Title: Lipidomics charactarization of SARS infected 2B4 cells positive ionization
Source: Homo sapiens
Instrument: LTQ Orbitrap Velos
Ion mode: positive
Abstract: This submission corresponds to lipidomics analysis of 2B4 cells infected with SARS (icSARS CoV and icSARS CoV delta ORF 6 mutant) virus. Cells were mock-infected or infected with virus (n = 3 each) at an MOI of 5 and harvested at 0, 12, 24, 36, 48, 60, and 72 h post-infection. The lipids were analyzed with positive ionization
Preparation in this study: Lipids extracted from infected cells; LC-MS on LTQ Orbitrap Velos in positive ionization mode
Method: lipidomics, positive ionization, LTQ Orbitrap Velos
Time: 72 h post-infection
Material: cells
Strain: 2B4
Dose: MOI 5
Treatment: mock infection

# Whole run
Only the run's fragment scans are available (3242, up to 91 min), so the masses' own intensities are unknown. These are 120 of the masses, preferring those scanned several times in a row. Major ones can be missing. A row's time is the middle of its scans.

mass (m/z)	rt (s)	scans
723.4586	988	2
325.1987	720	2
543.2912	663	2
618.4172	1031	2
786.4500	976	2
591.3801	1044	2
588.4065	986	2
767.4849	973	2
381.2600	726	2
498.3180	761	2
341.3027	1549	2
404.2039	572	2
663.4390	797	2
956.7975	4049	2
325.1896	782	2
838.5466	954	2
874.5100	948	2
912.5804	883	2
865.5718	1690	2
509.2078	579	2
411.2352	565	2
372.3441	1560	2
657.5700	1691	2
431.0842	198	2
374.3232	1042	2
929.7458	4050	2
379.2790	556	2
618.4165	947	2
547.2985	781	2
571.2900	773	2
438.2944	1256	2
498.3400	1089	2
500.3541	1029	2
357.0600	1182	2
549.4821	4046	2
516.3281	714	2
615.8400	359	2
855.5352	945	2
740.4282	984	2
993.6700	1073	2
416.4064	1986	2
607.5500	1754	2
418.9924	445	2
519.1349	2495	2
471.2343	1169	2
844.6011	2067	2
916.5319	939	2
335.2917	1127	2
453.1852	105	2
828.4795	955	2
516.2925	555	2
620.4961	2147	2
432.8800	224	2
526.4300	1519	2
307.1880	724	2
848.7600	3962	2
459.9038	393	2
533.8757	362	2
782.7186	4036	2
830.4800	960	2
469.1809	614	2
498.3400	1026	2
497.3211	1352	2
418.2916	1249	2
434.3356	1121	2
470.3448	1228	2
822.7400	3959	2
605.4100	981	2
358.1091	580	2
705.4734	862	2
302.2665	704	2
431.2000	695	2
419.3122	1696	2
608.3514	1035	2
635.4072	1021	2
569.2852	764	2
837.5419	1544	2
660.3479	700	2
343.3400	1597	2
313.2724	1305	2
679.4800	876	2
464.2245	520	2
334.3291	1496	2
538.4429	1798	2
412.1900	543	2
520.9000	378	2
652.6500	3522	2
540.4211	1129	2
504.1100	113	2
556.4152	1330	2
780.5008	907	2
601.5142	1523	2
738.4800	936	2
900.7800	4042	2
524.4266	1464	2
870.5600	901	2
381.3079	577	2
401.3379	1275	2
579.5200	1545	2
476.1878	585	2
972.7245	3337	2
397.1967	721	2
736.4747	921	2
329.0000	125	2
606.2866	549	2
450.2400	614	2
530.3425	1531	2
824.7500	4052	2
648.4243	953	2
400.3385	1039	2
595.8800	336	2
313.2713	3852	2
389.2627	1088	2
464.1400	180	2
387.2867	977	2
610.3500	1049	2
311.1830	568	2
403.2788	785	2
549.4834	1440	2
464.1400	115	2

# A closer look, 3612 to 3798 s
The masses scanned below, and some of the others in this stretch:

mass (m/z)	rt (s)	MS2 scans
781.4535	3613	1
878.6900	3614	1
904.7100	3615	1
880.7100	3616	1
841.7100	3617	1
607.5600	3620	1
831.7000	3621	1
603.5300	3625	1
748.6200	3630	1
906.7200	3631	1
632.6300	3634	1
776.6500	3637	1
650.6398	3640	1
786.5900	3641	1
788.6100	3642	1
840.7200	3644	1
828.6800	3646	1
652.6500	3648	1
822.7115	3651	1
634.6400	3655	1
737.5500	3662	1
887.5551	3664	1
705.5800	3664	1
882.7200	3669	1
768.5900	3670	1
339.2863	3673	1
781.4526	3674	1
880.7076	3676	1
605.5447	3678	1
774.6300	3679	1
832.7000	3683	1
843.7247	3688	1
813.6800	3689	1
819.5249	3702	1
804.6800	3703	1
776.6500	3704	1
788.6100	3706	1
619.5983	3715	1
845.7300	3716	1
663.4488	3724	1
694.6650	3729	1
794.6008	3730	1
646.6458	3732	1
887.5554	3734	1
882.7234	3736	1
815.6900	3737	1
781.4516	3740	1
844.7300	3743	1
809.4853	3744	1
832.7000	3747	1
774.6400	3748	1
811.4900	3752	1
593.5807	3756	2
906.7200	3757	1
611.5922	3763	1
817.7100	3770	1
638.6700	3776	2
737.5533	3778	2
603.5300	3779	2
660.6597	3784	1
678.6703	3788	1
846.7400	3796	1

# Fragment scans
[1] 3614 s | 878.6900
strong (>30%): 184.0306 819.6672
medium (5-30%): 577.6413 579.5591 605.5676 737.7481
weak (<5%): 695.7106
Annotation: Ion formula probably C52H97NO7P+. This scan alone may not settle the call.

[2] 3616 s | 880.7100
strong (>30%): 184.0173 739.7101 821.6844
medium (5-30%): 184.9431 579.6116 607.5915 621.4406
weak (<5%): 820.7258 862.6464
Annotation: Composition C52H99NO7P+; not identified further. This scan alone may not settle the call.

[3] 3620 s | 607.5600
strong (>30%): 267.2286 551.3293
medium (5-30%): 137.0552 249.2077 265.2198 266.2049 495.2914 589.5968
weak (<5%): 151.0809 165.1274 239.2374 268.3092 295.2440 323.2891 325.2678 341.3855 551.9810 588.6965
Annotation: Composition C39H75O4+; not identified further. This scan alone may not settle the call.

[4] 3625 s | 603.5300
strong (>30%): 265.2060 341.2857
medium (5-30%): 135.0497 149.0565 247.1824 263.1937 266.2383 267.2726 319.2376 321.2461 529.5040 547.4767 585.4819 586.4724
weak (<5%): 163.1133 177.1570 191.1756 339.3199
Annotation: Ion formula probably C39H71O4+. This scan alone may not settle the call.

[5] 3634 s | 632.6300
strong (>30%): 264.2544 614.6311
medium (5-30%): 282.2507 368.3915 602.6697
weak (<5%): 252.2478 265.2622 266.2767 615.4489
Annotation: Composition C42H82NO2+; not identified further. This scan alone may not settle the call. Some main peaks are unassigned, so the spectrum may be mixed.

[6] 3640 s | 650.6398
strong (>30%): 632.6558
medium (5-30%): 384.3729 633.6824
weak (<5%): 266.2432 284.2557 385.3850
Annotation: Ion formula probably C42H84NO3+. This scan alone may not settle the call.

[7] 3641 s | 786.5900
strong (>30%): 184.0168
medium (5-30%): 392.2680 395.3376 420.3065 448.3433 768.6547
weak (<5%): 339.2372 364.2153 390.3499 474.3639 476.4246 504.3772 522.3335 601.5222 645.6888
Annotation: Ion formula probably C44H85NO8P+. This scan alone may not settle the call.

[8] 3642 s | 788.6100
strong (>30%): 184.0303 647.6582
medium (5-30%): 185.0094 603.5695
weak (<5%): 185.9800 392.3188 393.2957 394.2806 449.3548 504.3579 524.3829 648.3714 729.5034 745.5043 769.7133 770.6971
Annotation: Probably PC 36:1, C44H86NO8P, as [M+H]+. This scan alone may not settle the call.

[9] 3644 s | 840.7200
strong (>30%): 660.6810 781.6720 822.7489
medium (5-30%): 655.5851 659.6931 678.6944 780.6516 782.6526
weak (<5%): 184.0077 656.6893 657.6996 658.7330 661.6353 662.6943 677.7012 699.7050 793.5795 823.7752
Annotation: Composition C50H98NO8+; not identified further. This scan alone may not settle the call.

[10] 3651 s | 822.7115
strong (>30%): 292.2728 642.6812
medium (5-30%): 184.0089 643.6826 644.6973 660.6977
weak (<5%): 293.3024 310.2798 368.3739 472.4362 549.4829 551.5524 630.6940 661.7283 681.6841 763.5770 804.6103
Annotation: Ion formula probably C50H96NO7+. This scan alone may not settle the call.

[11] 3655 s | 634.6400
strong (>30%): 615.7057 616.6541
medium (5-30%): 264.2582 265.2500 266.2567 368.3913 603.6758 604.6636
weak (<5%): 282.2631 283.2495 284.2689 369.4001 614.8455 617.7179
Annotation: Reads as inorganic or metal-containing ion.

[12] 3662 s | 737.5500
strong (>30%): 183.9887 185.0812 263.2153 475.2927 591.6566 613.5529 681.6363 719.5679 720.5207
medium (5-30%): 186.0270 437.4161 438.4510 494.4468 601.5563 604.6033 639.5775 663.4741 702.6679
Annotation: Ion formula probably C42H78N2O6P+. This scan alone may not settle the call.

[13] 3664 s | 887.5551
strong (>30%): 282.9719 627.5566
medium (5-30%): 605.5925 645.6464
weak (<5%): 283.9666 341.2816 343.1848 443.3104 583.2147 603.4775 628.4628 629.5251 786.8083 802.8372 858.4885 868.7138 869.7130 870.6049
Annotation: Ion C45H85NaO13P+, likely [M+Na]+ of C45H85O13P; structure open. Likely class: Glycerophospholipids. This scan alone may not settle the call.

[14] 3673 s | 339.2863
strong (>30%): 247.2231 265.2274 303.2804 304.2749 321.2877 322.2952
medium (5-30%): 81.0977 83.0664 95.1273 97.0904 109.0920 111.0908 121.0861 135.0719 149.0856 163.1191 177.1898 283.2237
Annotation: Ion formula probably C21H39O3+. This scan alone may not settle the call. Some main peaks are unassigned, so the spectrum may be mixed.

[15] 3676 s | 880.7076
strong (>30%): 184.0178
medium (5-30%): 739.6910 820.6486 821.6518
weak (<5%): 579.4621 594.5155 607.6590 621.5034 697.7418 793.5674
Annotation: Peaks explained: 820.6486 C49H91NO6P+, 739.6910 C50H91O3+, 594.5155 C33H73NO5P+. Ion formula probably C52H99NO7P+.

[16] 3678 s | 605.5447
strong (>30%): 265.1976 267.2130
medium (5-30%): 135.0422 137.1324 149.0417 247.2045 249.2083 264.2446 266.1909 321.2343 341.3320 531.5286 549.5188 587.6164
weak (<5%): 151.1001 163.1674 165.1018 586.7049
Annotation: Ion formula probably C39H73O4+. This scan alone may not settle the call.

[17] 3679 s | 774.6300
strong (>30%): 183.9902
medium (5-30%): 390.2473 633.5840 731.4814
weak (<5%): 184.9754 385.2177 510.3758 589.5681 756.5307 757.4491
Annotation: Ion formula probably C44H89NO7P+.

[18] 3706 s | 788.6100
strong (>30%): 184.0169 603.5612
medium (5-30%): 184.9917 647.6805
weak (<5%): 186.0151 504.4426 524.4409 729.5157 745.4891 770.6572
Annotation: Ion formula probably C44H87NO8P+.

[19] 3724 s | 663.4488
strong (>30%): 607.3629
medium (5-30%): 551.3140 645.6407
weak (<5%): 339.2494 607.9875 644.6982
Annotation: Composition C42H64O4P+; not identified further. This scan alone may not settle the call. Some main peaks are unassigned, so the spectrum may be mixed.

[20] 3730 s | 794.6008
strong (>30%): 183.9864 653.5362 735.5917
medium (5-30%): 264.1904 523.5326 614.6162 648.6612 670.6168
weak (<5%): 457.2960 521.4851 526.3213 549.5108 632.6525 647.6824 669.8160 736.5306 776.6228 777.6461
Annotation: Ion formula probably C46H85NO7P+. This scan alone may not settle the call.

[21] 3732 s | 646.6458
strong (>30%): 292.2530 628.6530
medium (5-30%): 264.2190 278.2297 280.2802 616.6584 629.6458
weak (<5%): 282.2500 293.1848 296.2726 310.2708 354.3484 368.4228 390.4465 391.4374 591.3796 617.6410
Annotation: Ion formula probably C43H84NO2+. This scan alone may not settle the call. Some main peaks are unassigned, so the spectrum may be mixed.

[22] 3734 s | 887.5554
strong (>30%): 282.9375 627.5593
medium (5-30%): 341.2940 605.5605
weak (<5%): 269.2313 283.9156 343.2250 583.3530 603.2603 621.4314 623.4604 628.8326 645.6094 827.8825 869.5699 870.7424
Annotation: Ion C45H85NaO13P+, likely [M+Na]+ of C45H85O13P; structure open. Likely class: Glycerophospholipids. This scan alone may not settle the call.

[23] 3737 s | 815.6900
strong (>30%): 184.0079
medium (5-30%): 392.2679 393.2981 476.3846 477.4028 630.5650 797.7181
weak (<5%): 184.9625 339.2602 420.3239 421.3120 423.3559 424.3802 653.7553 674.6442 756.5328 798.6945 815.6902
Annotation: Ion formula probably C47H96N2O6P+. This scan alone may not settle the call.

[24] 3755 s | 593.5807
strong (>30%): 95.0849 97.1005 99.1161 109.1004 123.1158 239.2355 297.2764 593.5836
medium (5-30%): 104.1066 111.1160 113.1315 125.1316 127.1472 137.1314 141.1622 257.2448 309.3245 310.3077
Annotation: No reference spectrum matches. Formula: undetermined. Fragments with one fitting formula: 123.1158 C9H15+, 109.1004 C8H13+, 99.1161 C7H15+, 97.1005 C7H13+, 95.0849 C7H11+.

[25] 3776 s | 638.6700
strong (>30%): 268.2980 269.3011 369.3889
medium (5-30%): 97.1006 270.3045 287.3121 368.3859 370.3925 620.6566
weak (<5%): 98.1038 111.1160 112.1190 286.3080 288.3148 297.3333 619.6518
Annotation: Reads as inorganic or metal-containing ion. This scan alone may not settle the call.

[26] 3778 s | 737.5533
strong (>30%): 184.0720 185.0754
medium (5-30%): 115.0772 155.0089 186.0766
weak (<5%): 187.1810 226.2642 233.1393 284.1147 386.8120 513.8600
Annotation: Fragments: 184.0720 C5H15NO4P+, 155.0089 C3H8O5P+. Probably SM 37:5;O2, C42H77N2O6P, as [M+H]+.

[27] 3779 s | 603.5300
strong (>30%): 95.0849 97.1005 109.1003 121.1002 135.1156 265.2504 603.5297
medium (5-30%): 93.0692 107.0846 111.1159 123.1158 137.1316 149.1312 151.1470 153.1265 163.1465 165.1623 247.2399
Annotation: Peaks explained: 109.1003 C8H13+, 95.0849 C7H11+. Ion C39H71O4+, likely [M+H-H2O]+ of C39H72O5; structure open. Likely class: Glycerolipids.

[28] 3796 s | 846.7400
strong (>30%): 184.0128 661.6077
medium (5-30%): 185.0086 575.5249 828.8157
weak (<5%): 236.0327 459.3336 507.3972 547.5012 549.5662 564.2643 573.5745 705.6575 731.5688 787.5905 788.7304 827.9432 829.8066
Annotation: Ion formula probably C49H102N2O6P+. The selected precursor is its M+1 isotope peak.

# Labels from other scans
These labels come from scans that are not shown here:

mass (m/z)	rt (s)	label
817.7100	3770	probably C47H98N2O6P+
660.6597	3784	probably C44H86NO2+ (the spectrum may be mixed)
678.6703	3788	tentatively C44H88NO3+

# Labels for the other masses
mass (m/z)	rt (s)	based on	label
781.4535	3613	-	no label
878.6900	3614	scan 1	tentatively C52H97NO7P+
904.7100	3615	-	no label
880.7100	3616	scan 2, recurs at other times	probably C52H99NO7P+ (perhaps background, or a peak's tail)
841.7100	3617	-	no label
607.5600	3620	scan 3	probably C39H75O4+
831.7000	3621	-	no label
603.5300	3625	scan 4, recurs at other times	tentatively C39H71O4+ (perhaps background, or a peak's tail)
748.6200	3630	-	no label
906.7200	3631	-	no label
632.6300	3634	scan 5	probably C42H82NO2+ (the spectrum may be mixed)
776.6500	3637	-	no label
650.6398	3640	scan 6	tentatively C42H84NO3+
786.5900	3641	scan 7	tentatively C44H85NO8P+
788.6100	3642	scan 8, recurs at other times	likely PC 36:1, C44H86NO8P [M+H]+ (perhaps background, or a peak's tail)
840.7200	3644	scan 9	probably C50H98NO8+
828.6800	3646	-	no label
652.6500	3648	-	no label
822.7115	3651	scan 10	tentatively C50H96NO7+
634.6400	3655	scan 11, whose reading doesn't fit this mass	no label
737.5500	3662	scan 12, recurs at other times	tentatively C42H78N2O6P+ (perhaps background, or a peak's tail)
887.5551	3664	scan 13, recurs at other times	probably C45H85O13P [M+Na]+ (perhaps background, or a peak's tail)
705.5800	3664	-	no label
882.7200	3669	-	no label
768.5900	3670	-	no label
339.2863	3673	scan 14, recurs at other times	tentatively C21H39O3+ (the spectrum may be mixed) (perhaps background, or a peak's tail)
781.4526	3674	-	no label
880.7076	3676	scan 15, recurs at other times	tentatively C52H99NO7P+ (perhaps background, or a peak's tail)
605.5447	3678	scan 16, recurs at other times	tentatively C39H73O4+ (perhaps background, or a peak's tail)
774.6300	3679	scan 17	tentatively C44H89NO7P+
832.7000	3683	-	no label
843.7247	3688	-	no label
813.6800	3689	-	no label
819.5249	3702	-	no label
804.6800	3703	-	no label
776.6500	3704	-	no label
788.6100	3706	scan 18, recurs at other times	tentatively C44H87NO8P+ (perhaps background, or a peak's tail)
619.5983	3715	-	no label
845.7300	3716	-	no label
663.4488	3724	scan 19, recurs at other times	probably C42H64O4P+ (the spectrum may be mixed) (perhaps background, or a peak's tail)
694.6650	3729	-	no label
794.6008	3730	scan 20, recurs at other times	tentatively C46H85NO7P+ (perhaps background, or a peak's tail)
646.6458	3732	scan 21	tentatively C43H84NO2+ (the spectrum may be mixed)
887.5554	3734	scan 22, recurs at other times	probably C45H85O13P [M+Na]+ (perhaps background, or a peak's tail)
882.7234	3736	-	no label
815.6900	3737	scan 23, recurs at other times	tentatively C47H96N2O6P+ (perhaps background, or a peak's tail)
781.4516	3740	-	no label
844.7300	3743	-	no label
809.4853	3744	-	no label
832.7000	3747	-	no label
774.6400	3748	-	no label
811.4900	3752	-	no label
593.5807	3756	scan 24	no label
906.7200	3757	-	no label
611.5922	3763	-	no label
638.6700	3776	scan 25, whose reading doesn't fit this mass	no label
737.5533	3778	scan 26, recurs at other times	likely SM 37:5;O2, C42H77N2O6P [M+H]+ (perhaps background, or a peak's tail)
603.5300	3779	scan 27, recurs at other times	probably C39H72O5 [M+H-H2O]+ (perhaps background, or a peak's tail)
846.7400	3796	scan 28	perhaps an isotope peak of C49H102N2O6P+